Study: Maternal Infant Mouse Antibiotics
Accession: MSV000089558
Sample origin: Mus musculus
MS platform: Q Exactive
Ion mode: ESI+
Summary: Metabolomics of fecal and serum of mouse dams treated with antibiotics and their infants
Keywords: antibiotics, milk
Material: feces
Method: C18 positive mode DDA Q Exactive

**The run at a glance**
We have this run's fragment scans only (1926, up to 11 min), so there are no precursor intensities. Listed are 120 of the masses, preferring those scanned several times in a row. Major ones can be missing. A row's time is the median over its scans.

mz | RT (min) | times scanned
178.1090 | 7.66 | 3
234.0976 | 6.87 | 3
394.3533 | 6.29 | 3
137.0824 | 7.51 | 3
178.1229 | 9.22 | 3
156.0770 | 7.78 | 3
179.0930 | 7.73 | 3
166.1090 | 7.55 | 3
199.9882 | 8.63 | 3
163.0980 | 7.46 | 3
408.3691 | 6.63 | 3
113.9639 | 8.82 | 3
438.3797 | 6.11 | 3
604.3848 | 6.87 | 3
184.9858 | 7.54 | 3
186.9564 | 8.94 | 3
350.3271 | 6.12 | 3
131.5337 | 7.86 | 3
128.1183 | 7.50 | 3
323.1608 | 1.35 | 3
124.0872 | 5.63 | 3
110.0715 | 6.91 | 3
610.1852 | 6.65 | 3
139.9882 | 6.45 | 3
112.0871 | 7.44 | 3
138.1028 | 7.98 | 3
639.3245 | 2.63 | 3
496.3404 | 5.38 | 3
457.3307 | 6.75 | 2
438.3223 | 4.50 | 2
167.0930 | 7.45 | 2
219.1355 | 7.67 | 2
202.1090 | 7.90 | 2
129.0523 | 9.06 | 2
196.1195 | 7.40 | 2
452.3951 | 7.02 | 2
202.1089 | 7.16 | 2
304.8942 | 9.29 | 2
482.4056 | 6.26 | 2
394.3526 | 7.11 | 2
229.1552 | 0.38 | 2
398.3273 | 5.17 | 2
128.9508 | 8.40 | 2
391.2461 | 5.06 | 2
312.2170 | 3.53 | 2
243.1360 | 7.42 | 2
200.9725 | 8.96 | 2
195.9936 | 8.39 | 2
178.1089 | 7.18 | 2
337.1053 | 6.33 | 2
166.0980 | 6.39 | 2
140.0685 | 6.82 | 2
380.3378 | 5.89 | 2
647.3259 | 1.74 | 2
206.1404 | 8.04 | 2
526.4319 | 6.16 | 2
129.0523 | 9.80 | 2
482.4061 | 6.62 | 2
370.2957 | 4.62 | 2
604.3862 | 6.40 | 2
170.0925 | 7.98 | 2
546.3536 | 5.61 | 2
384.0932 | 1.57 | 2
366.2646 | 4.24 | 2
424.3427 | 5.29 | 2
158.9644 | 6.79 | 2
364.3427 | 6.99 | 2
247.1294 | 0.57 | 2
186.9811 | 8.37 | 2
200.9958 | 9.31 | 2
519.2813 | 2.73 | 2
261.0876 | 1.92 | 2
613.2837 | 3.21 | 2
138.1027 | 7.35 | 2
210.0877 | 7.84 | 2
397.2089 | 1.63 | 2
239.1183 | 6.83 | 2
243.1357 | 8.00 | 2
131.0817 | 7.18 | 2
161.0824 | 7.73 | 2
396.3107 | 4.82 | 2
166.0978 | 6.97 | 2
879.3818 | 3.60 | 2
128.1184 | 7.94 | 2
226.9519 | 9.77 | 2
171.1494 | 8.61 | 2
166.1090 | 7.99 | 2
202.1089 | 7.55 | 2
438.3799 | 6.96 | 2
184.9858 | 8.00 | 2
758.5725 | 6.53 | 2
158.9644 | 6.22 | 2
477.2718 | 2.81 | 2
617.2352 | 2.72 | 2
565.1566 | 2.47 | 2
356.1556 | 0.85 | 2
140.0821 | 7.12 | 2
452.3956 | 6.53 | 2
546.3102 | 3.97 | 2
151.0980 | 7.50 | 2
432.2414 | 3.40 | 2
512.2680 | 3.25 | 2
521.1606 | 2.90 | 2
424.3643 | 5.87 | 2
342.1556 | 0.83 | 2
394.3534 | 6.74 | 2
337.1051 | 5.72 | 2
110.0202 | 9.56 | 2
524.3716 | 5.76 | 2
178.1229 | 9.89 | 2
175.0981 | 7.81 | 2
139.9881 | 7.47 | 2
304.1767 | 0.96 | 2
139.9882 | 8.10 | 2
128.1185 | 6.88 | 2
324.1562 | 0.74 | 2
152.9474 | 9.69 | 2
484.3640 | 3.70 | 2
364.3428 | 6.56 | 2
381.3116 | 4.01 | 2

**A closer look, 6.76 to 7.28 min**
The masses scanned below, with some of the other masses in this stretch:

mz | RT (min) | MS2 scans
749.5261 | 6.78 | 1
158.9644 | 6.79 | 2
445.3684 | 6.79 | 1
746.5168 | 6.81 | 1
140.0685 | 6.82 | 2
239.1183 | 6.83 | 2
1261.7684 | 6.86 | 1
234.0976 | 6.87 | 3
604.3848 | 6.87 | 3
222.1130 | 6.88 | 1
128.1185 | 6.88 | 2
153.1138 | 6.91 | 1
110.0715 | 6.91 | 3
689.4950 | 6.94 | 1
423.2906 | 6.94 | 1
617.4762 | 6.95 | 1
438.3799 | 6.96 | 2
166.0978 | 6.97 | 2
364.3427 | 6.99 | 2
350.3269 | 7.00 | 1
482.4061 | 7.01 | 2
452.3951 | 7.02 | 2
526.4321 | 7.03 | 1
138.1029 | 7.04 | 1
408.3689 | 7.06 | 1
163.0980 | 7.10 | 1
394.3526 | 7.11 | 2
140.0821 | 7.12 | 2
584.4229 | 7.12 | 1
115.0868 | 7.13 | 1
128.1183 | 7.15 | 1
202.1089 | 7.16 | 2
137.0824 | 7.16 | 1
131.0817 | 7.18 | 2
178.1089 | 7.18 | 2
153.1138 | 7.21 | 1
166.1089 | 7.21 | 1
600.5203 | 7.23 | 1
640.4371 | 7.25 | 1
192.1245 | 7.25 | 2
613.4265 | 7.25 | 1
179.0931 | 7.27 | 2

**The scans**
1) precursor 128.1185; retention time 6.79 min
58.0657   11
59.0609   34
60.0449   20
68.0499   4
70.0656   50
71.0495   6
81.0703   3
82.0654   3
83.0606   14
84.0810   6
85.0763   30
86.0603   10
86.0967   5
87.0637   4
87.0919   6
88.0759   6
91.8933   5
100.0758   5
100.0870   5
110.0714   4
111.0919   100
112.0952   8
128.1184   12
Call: Composition C6H14N3+; not identified further. Confidence 1.00.
Fragment ions:
- m/z 58.0657 C3H8N+ (C3H6N2 lost)
- m/z 59.0609 C2H7N2+ (C4H7N lost)
- m/z 70.0656 C4H8N+ (C2H6N2 lost)
- m/z 83.0606 C4H7N2+ (C2H7N lost)
- m/z 84.0810 C5H10N+ (CH4N2 lost)
- m/z 85.0763 C4H9N2+ (C2H5N lost)
- m/z 86.0967 C5H12N+ (CH2N2 lost)
- m/z 87.0919 C4H11N2+ (C2H3N lost)
- m/z 100.0870 C4H10N3+ (C2H4 lost)
- m/z 111.0919 C6H11N2+ (NH3 lost)
- m/z 128.1184 C6H14N3+ (precursor)
Structure candidates for C6H13N3 [M+H]+, most likely first:
- 2-(2-methyl-4,5-dihydroimidazol-1-yl)ethanamine, CC1=NCCN1CCN: 10%
- something else: 90%

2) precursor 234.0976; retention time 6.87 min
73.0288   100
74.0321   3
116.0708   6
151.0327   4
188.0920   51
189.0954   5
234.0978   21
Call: Composition C9H16NO6+; not identified further. Confidence 0.99. Class: Carboxylic acids and derivatives.
Fragment ions:
- m/z 73.0288 C3H5O2+
- m/z 116.0708 C5H10NO2+
- m/z 188.0920 C8H14NO4+ (CH2O2 lost)
- m/z 234.0978 C9H16NO6+ (precursor)
Structure candidates for C9H15NO6 [M+H]+, most likely first:
- 2-[bis(2-formyloxyethyl)amino]ethyl formate, O=COCCN(CCOC=O)CCOC=O: 42%
- 3-[bis(2-formyloxyethyl)amino]propanoic acid, O=COCCN(CCOC=O)CCC(=O)O: 5%
- 3-[bis(2-carboxyethyl)amino]propanoic acid, O=C(O)CCN(CCC(=O)O)CCC(=O)O: 4%
- something else: 49%

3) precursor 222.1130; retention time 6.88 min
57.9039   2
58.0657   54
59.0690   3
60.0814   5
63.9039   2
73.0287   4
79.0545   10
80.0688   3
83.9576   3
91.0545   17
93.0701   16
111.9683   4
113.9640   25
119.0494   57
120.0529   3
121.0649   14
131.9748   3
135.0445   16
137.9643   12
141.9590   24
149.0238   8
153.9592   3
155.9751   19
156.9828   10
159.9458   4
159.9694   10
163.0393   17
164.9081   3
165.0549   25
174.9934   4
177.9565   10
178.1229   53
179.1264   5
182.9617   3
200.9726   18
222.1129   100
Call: Composition C12H16NO3+; not identified further. Confidence 1.00.
Fragment ions:
- m/z 58.0657 C3H8N+
- m/z 60.0814 C3H10N+
- m/z 73.0287 C3H5O2+
- m/z 79.0545 C6H7+
- m/z 91.0545 C7H7+
- m/z 93.0701 C7H9+
- m/z 119.0494 C8H7O+
- m/z 121.0649 C8H9O+
- m/z 135.0445 C8H7O2+ (C4H9NO lost)
- m/z 149.0238 C8H5O3+ (C4H11N lost)
- m/z 163.0393 C9H7O3+ (C3H9N lost)
- m/z 165.0549 C9H9O3+ (C3H7N lost)
- m/z 178.1229 C11H16NO+ (CO2 lost)
- m/z 222.1129 C12H16NO3+ (precursor)

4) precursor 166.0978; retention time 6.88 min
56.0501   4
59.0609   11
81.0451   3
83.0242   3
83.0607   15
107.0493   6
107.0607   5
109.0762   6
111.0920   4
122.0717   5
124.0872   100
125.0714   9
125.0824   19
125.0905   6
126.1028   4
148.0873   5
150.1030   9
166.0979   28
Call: Composition C8H12N3O+; not identified further. Confidence 0.99.
Fragment ions:
- m/z 59.0609 C2H7N2+
- m/z 83.0607 C4H7N2+ (C4H5NO lost)
- m/z 107.0493 C7H7O+ (CH5N3 lost)
- m/z 107.0607 C6H7N2+ (C2H5NO lost)
- m/z 109.0762 C6H9N2+ (C2H3NO lost)
- m/z 122.0717 C6H8N3+ (C2H4O lost)
- m/z 124.0872 C6H10N3+ (C2H2O lost)
- m/z 125.0714 C6H9N2O+ (C2H3N lost)
- m/z 148.0873 C8H10N3+ (H2O lost)
- m/z 166.0979 C8H12N3O+ (precursor)

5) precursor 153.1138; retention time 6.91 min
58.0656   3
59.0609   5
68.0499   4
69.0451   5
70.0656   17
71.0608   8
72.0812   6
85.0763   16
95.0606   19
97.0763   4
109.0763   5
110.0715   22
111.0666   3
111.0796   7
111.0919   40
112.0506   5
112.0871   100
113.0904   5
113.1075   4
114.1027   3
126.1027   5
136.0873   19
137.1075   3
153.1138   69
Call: Composition C7H13N4+; not identified further. Confidence 0.98.
Fragment ions:
- m/z 59.0609 C2H7N2+ (C5H6N2 lost)
- m/z 68.0499 C4H6N+ (C3H7N3 lost)
- m/z 69.0451 C3H5N2+ (C4H8N2 lost)
- m/z 70.0656 C4H8N+ (C3H5N3 lost)
- m/z 71.0608 C3H7N2+ (C4H6N2 lost)
- m/z 72.0812 C4H10N+ (C3H3N3 lost)
- m/z 85.0763 C4H9N2+ (C3H4N2 lost)
- m/z 95.0606 C5H7N2+ (C2H6N2 lost)
- m/z 97.0763 C5H9N2+ (C2H4N2 lost)
- m/z 109.0763 C6H9N2+ (CH4N2 lost)
- m/z 110.0715 C5H8N3+ (C2H5N lost)
- m/z 111.0919 C6H11N2+ (CH2N2 lost)
- m/z 112.0871 C5H10N3+ (C2H3N lost)
- m/z 126.1027 C6H12N3+ (HCN lost)
- m/z 136.0873 C7H10N3+ (NH3 lost)
- m/z 153.1138 C7H13N4+ (precursor)

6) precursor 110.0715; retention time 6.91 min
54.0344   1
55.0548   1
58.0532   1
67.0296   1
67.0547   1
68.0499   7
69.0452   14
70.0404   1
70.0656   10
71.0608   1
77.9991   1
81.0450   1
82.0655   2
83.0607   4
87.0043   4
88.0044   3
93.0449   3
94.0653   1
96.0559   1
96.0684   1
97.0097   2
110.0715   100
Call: Composition C5H8N3+; not identified further. Confidence 1.00.
Fragment ions:
- m/z 68.0499 C4H6N+ (CH2N2 lost)
- m/z 69.0452 C3H5N2+ (C2H3N lost)
- m/z 70.0656 C4H8N+ (CN2 lost)
- m/z 71.0608 C3H7N2+ (C2HN lost)
- m/z 81.0450 C4H5N2+ (CH3N lost)
- m/z 83.0607 C4H7N2+ (HCN lost)
- m/z 93.0449 C5H5N2+ (NH3 lost)
- m/z 96.0559 C4H6N3+ (CH2 lost)
- m/z 110.0715 C5H8N3+ (precursor)

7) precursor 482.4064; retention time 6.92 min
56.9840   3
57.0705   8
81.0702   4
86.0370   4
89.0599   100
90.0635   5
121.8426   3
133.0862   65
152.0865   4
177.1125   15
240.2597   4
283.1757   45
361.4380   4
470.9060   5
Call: C25H56NO7+; most likely C25H52O7 as [M+NH4]+. No structure assigned. Confidence 0.92. Class: Organooxygen compounds.
Fragment ions:
- m/z 57.0705 C4H9+
- m/z 81.0702 C6H9+
- m/z 283.1757 C12H27O7+
Structure candidates for C25H52O7 [M+NH4]+, most likely first:
- CCCCCCCCCCCCCOCCOCCOCCOCCOCCOCCO: 28%
- CCCCCCCCCCCC(C)OCCOCCOCCOCCOCCOCCO (in silico): 6%
- something else: 66%

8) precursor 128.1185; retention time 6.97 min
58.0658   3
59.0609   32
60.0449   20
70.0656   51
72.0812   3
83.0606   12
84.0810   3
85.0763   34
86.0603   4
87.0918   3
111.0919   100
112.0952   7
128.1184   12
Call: Composition C6H14N3+; not identified further. Confidence 1.00.
Fragment ions:
- m/z 59.0609 C2H7N2+ (C4H7N lost)
- m/z 70.0656 C4H8N+ (C2H6N2 lost)
- m/z 83.0606 C4H7N2+ (C2H7N lost)
- m/z 85.0763 C4H9N2+ (C2H5N lost)
- m/z 111.0919 C6H11N2+ (NH3 lost)
- m/z 128.1184 C6H14N3+ (precursor)
Structure candidates for C6H13N3 [M+H]+, most likely first:
- 2-(2-methyl-4,5-dihydroimidazol-1-yl)ethanamine, CC1=NCCN1CCN: 10%
- something else: 90%

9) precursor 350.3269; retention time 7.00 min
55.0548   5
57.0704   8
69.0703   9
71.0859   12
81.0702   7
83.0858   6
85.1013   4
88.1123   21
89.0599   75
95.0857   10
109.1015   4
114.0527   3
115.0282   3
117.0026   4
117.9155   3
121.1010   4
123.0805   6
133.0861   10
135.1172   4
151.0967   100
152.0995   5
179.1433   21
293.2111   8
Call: Composition C19H44NO4+; not identified further. Confidence 0.93. Class: Organooxygen compounds.
Fragment ions:
- m/z 55.0548 C4H7+
- m/z 57.0704 C4H9+
- m/z 69.0703 C5H9+
- m/z 71.0859 C5H11+
- m/z 81.0702 C6H9+
- m/z 83.0858 C6H11+
- m/z 95.0857 C7H11+
- m/z 109.1015 C8H13+
- m/z 123.0805 C8H11O+
- m/z 135.1172 C10H15+
- m/z 151.0967 C6H15O4+
- m/z 179.1433 C12H19O+

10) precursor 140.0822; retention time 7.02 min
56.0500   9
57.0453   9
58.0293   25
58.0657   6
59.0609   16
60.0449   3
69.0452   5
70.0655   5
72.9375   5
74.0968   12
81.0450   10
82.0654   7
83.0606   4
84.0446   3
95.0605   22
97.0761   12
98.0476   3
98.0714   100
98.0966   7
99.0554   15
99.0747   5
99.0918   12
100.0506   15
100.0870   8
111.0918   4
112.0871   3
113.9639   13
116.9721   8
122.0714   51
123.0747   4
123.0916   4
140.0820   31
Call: C6H10N3O+; most likely C6H9N3O as [M+H]+. No structure assigned. Confidence 0.84.
Fragment ions:
- m/z 56.0500 C3H6N+ (C3H4N2O lost)
- m/z 57.0453 C2H5N2+ (C4H5NO lost)
- m/z 58.0293 C2H4NO+ (C4H6N2 lost)
- m/z 58.0657 C3H8N+ (C3H2N2O lost)
- m/z 59.0609 C2H7N2+ (C4H3NO lost)
- m/z 69.0452 C3H5N2+ (C3H5NO lost)
- m/z 70.0655 C4H8N+ (C2H2N2O lost)
- m/z 81.0450 C4H5N2+ (C2H5NO lost)
- m/z 82.0654 C5H8N+ (CH2N2O lost)
- m/z 83.0606 C4H7N2+ (C2H3NO lost)
- m/z 95.0605 C5H7N2+ (CH3NO lost)
- m/z 97.0761 C5H9N2+ (HNCO lost)
- m/z 98.0714 C4H8N3+ (C2H2O lost)
- m/z 99.0554 C4H7N2O+ (C2H3N lost)
- m/z 100.0506 C3H6N3O+ (C3H4 lost)
- m/z 122.0714 C6H8N3+ (H2O lost)
- m/z 140.0820 C6H10N3O+ (precursor)

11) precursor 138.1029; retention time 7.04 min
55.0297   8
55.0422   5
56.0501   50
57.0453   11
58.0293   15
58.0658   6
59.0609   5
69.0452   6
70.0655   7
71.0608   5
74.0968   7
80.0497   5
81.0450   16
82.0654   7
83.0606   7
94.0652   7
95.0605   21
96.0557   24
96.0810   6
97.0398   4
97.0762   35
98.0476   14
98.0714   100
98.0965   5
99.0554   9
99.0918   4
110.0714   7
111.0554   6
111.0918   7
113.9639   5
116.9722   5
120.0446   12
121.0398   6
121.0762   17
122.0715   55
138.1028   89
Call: Composition C7H12N3+; not identified further. Confidence 0.96.
Fragment ions:
- m/z 55.0297 C2H3N2+ (C5H9N lost)
- m/z 56.0501 C3H6N+ (C4H6N2 lost)
- m/z 57.0453 C2H5N2+ (C5H7N lost)
- m/z 58.0658 C3H8N+ (C4H4N2 lost)
- m/z 59.0609 C2H7N2+ (C5H5N lost)
- m/z 69.0452 C3H5N2+ (C4H7N lost)
- m/z 70.0655 C4H8N+ (C3H4N2 lost)
- m/z 71.0608 C3H7N2+ (C4H5N lost)
- m/z 80.0497 C5H6N+ (C2H6N2 lost)
- m/z 81.0450 C4H5N2+ (C3H7N lost)
- m/z 82.0654 C5H8N+ (C2H4N2 lost)
- m/z 83.0606 C4H7N2+ (C3H5N lost)
- m/z 94.0652 C6H8N+ (CH4N2 lost)
- m/z 95.0605 C5H7N2+ (C2H5N lost)
- m/z 96.0557 C4H6N3+ (C3H6 lost)
- m/z 96.0810 C6H10N+ (CH2N2 lost)
- m/z 97.0762 C5H9N2+ (C2H3N lost)
- m/z 98.0714 C4H8N3+ (C3H4 lost)
- m/z 98.0965 C6H12N+ (CN2 lost)
- m/z 99.0918 C5H11N2+ (C2HN lost)
- m/z 110.0714 C5H8N3+ (C2H4 lost)
- m/z 111.0918 C6H11N2+ (HCN lost)
- m/z 121.0762 C7H9N2+ (NH3 lost)
- m/z 122.0715 C6H8N3+ (CH4 lost)
- m/z 138.1028 C7H12N3+ (precursor)

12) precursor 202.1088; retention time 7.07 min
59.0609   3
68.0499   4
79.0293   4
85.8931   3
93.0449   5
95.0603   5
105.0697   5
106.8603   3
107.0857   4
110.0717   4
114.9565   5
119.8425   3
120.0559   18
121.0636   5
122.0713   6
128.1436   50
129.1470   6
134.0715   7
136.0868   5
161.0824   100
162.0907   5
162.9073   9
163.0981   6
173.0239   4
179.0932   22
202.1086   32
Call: Composition C10H12N5+; not identified further. Confidence 0.98.
Fragment ions:
- m/z 68.0499 C4H6N+
- m/z 93.0449 C5H5N2+
- m/z 95.0603 C5H7N2+
- m/z 120.0559 C6H6N3+ (C4H6N2 lost)
- m/z 122.0713 C6H8N3+ (C4H4N2 lost)
- m/z 134.0715 C7H8N3+ (C3H4N2 lost)
- m/z 136.0868 C7H10N3+ (C3H2N2 lost)
- m/z 161.0824 C8H9N4+ (C2H3N lost)
- m/z 163.0981 C8H11N4+ (C2HN lost)
- m/z 202.1086 C10H12N5+ (precursor)

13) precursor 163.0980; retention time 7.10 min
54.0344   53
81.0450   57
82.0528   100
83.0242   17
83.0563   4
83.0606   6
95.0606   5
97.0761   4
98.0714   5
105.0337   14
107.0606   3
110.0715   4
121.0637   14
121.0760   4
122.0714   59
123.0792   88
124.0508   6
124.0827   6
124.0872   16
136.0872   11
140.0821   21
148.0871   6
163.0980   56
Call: Composition C8H11N4+; not identified further. Confidence 1.00.
Fragment ions:
- m/z 54.0344 C3H4N+
- m/z 81.0450 C4H5N2+ (C4H6N2 lost)
- m/z 83.0606 C4H7N2+ (C4H4N2 lost)
- m/z 95.0606 C5H7N2+ (C3H4N2 lost)
- m/z 98.0714 C4H8N3+ (C4H3N lost)
- m/z 121.0637 C6H7N3+•
- m/z 121.0760 C7H9N2+ (CH2N2 lost)
- m/z 122.0714 C6H8N3+ (C2H3N lost)
- m/z 123.0792 C6H9N3+•
- m/z 124.0872 C6H10N3+ (C2HN lost)
- m/z 136.0872 C7H10N3+ (HCN lost)
- m/z 163.0980 C8H11N4+ (precursor)

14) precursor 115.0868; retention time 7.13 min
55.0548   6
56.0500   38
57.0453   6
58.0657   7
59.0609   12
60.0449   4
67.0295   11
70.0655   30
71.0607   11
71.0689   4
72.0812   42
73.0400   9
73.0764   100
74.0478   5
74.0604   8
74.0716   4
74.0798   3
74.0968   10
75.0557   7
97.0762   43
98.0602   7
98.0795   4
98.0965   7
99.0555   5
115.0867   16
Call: C5H11N2O+; most likely C5H10N2O as [M+H]+. No structure assigned. Confidence 0.89.
Fragment ions:
- m/z 55.0548 C4H7+ (CH4N2O lost)
- m/z 56.0500 C3H6N+ (C2H5NO lost)
- m/z 57.0453 C2H5N2+ (C3H6O lost)
- m/z 58.0657 C3H8N+ (C2H3NO lost)
- m/z 59.0609 C2H7N2+ (C3H4O lost)
- m/z 60.0449 C2H6NO+ (C3H5N lost)
- m/z 67.0295 C3H3N2+
- m/z 70.0655 C4H8N+ (CH3NO lost)
- m/z 71.0607 C3H7N2+ (C2H4O lost)
- m/z 72.0812 C4H10N+ (HNCO lost)
- m/z 73.0400 C2H5N2O+ (C3H6 lost)
- m/z 73.0764 C3H9N2+ (C2H2O lost)
- m/z 74.0604 C3H8NO+ (C2H3N lost)
- m/z 75.0557 C2H7N2O+ (C3H4 lost)
- m/z 97.0762 C5H9N2+ (H2O lost)
- m/z 98.0602 C5H8NO+ (NH3 lost)
- m/z 99.0555 C4H7N2O+ (CH4 lost)
- m/z 115.0867 C5H11N2O+ (precursor)

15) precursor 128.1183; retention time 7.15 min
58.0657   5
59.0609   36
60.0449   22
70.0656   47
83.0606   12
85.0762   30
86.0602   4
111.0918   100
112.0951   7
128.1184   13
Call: Composition C6H14N3+; not identified further. Confidence 1.00.
Fragment ions:
- m/z 58.0657 C3H8N+ (C3H6N2 lost)
- m/z 59.0609 C2H7N2+ (C4H7N lost)
- m/z 70.0656 C4H8N+ (C2H6N2 lost)
- m/z 83.0606 C4H7N2+ (C2H7N lost)
- m/z 85.0762 C4H9N2+ (C2H5N lost)
- m/z 111.0918 C6H11N2+ (NH3 lost)
- m/z 128.1184 C6H14N3+ (precursor)
Structure candidates for C6H13N3 [M+H]+, most likely first:
- 2-(2-methyl-4,5-dihydroimidazol-1-yl)ethanamine, CC1=NCCN1CCN: 10%
- something else: 90%

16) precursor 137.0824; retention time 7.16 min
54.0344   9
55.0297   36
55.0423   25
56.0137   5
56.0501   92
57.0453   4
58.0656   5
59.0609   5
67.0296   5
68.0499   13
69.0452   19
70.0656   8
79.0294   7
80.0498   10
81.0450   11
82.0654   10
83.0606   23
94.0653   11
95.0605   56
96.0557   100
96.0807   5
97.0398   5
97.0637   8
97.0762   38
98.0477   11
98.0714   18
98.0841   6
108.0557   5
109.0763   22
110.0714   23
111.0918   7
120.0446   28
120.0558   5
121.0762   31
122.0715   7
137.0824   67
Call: Composition C6H9N4+; not identified further. Confidence 0.96.
Fragment ions:
- m/z 54.0344 C3H4N+ (C3H5N3 lost)
- m/z 55.0297 C2H3N2+ (C4H6N2 lost)
- m/z 56.0501 C3H6N+ (C3H3N3 lost)
- m/z 59.0609 C2H7N2+ (C4H2N2 lost)
- m/z 67.0296 C3H3N2+ (C3H6N2 lost)
- m/z 68.0499 C4H6N+ (C2H3N3 lost)
- m/z 69.0452 C3H5N2+ (C3H4N2 lost)
- m/z 70.0656 C4H8N+ (C2HN3 lost)
- m/z 79.0294 C4H3N2+ (C2H6N2 lost)
- m/z 80.0498 C5H6N+ (CH3N3 lost)
- m/z 81.0450 C4H5N2+ (C2H4N2 lost)
- m/z 82.0654 C5H8N+ (CHN3 lost)
- m/z 83.0606 C4H7N2+ (C2H2N2 lost)
- m/z 95.0605 C5H7N2+ (CH2N2 lost)
- m/z 96.0557 C4H6N3+ (C2H3N lost)
- m/z 97.0762 C5H9N2+ (CN2 lost)
- m/z 98.0714 C4H8N3+ (C2HN lost)
- m/z 108.0557 C5H6N3+ (CH3N lost)
- m/z 110.0714 C5H8N3+ (HCN lost)
- m/z 120.0558 C6H6N3+ (NH3 lost)
- m/z 137.0824 C6H9N4+ (precursor)

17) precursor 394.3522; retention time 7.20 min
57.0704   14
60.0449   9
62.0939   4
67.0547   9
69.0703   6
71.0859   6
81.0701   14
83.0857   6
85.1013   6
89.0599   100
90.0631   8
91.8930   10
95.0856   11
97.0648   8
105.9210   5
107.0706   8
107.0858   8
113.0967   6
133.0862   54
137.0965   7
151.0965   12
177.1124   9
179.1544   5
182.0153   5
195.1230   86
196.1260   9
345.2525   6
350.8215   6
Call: C21H48NO5+; most likely C21H44O5 as [M+NH4]+. No structure assigned. Confidence 0.94. Class: Organooxygen compounds.
Fragment ions:
- m/z 57.0704 C4H9+
- m/z 67.0547 C5H7+
- m/z 69.0703 C5H9+
- m/z 71.0859 C5H11+
- m/z 81.0701 C6H9+
- m/z 83.0857 C6H11+
- m/z 85.1013 C6H13+
- m/z 95.0856 C7H11+
- m/z 97.0648 C6H9O+
- m/z 107.0706 C4H11O3+
- m/z 107.0858 C8H11+
- m/z 113.0967 C7H13O+
- m/z 137.0965 C9H13O+
- m/z 151.0965 C6H15O4+
- m/z 195.1230 C8H19O5+
Structure candidates for C21H44O5 [M+NH4]+, most likely first:
- 2-[2-[2-(2-tridecoxyethoxy)ethoxy]ethoxy]ethanol, CCCCCCCCCCCCCOCCOCCOCCOCCO: 13%
- 2-[2-[2-(2-tridecan-7-yloxyethoxy)ethoxy]ethoxy]ethanol, CCCCCCC(CCCCCC)OCCOCCOCCOCCO: 6%
- CCCCCCCCCCCC(C)OCCOCCOCCOCCO (in silico): 4%
- something else: 77%

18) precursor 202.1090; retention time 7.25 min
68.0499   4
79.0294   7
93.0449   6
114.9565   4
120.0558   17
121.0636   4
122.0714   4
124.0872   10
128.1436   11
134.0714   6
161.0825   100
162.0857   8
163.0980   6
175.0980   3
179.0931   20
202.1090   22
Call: Composition C10H12N5+; not identified further. Confidence 0.99.
Fragment ions:
- m/z 68.0499 C4H6N+
- m/z 79.0294 C4H3N2+
- m/z 93.0449 C5H5N2+
- m/z 120.0558 C6H6N3+ (C4H6N2 lost)
- m/z 124.0872 C6H10N3+ (C4H2N2 lost)
- m/z 134.0714 C7H8N3+ (C3H4N2 lost)
- m/z 161.0825 C8H9N4+ (C2H3N lost)
- m/z 163.0980 C8H11N4+ (C2HN lost)
- m/z 202.1090 C10H12N5+ (precursor)

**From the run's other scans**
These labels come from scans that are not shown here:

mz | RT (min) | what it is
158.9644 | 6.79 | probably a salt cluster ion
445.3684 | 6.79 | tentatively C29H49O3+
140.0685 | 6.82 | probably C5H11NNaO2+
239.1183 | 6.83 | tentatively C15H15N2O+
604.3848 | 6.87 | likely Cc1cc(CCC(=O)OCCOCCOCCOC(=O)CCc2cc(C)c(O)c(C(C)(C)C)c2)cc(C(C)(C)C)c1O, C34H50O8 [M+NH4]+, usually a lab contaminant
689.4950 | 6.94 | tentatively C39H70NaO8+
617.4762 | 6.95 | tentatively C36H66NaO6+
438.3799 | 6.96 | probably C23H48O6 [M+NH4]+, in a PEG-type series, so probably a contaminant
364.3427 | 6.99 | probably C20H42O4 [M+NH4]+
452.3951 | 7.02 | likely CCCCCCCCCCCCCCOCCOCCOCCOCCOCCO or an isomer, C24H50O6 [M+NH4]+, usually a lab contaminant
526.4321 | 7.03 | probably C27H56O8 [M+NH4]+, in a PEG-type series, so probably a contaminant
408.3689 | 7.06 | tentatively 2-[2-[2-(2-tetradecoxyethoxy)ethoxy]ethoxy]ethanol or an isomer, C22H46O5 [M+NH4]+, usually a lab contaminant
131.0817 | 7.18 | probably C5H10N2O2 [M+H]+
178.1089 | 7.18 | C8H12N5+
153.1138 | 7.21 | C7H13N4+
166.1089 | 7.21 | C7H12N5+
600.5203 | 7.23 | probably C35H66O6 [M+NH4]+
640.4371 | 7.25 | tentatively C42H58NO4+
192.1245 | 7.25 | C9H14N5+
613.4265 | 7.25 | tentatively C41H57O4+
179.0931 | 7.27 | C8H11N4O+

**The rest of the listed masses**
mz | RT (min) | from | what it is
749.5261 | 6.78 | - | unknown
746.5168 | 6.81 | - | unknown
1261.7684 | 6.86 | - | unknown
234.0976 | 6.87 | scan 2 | C9H16NO6+
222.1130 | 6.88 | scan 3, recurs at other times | C12H16NO3+ (perhaps background, or a peak's tail)
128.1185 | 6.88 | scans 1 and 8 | C6H14N3+
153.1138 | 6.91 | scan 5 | C7H13N4+
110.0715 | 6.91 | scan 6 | C5H8N3+
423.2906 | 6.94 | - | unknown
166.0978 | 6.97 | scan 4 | C8H12N3O+
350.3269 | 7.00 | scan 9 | C19H44NO4+, in a PEG-type series, so probably a contaminant
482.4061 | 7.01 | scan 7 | probably C25H52O7 [M+NH4]+, in a PEG-type series, so probably a contaminant
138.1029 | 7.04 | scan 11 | C7H12N3+
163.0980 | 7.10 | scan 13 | C8H11N4+
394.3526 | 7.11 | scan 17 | probably C21H44O5 [M+NH4]+, in a PEG-type series, so probably a contaminant
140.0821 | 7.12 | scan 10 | probably C6H9N3O [M+H]+
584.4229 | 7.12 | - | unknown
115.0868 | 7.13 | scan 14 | probably C5H10N2O [M+H]+
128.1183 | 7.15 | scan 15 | C6H14N3+
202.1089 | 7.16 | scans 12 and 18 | C10H12N5+
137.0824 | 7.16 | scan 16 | C6H9N4+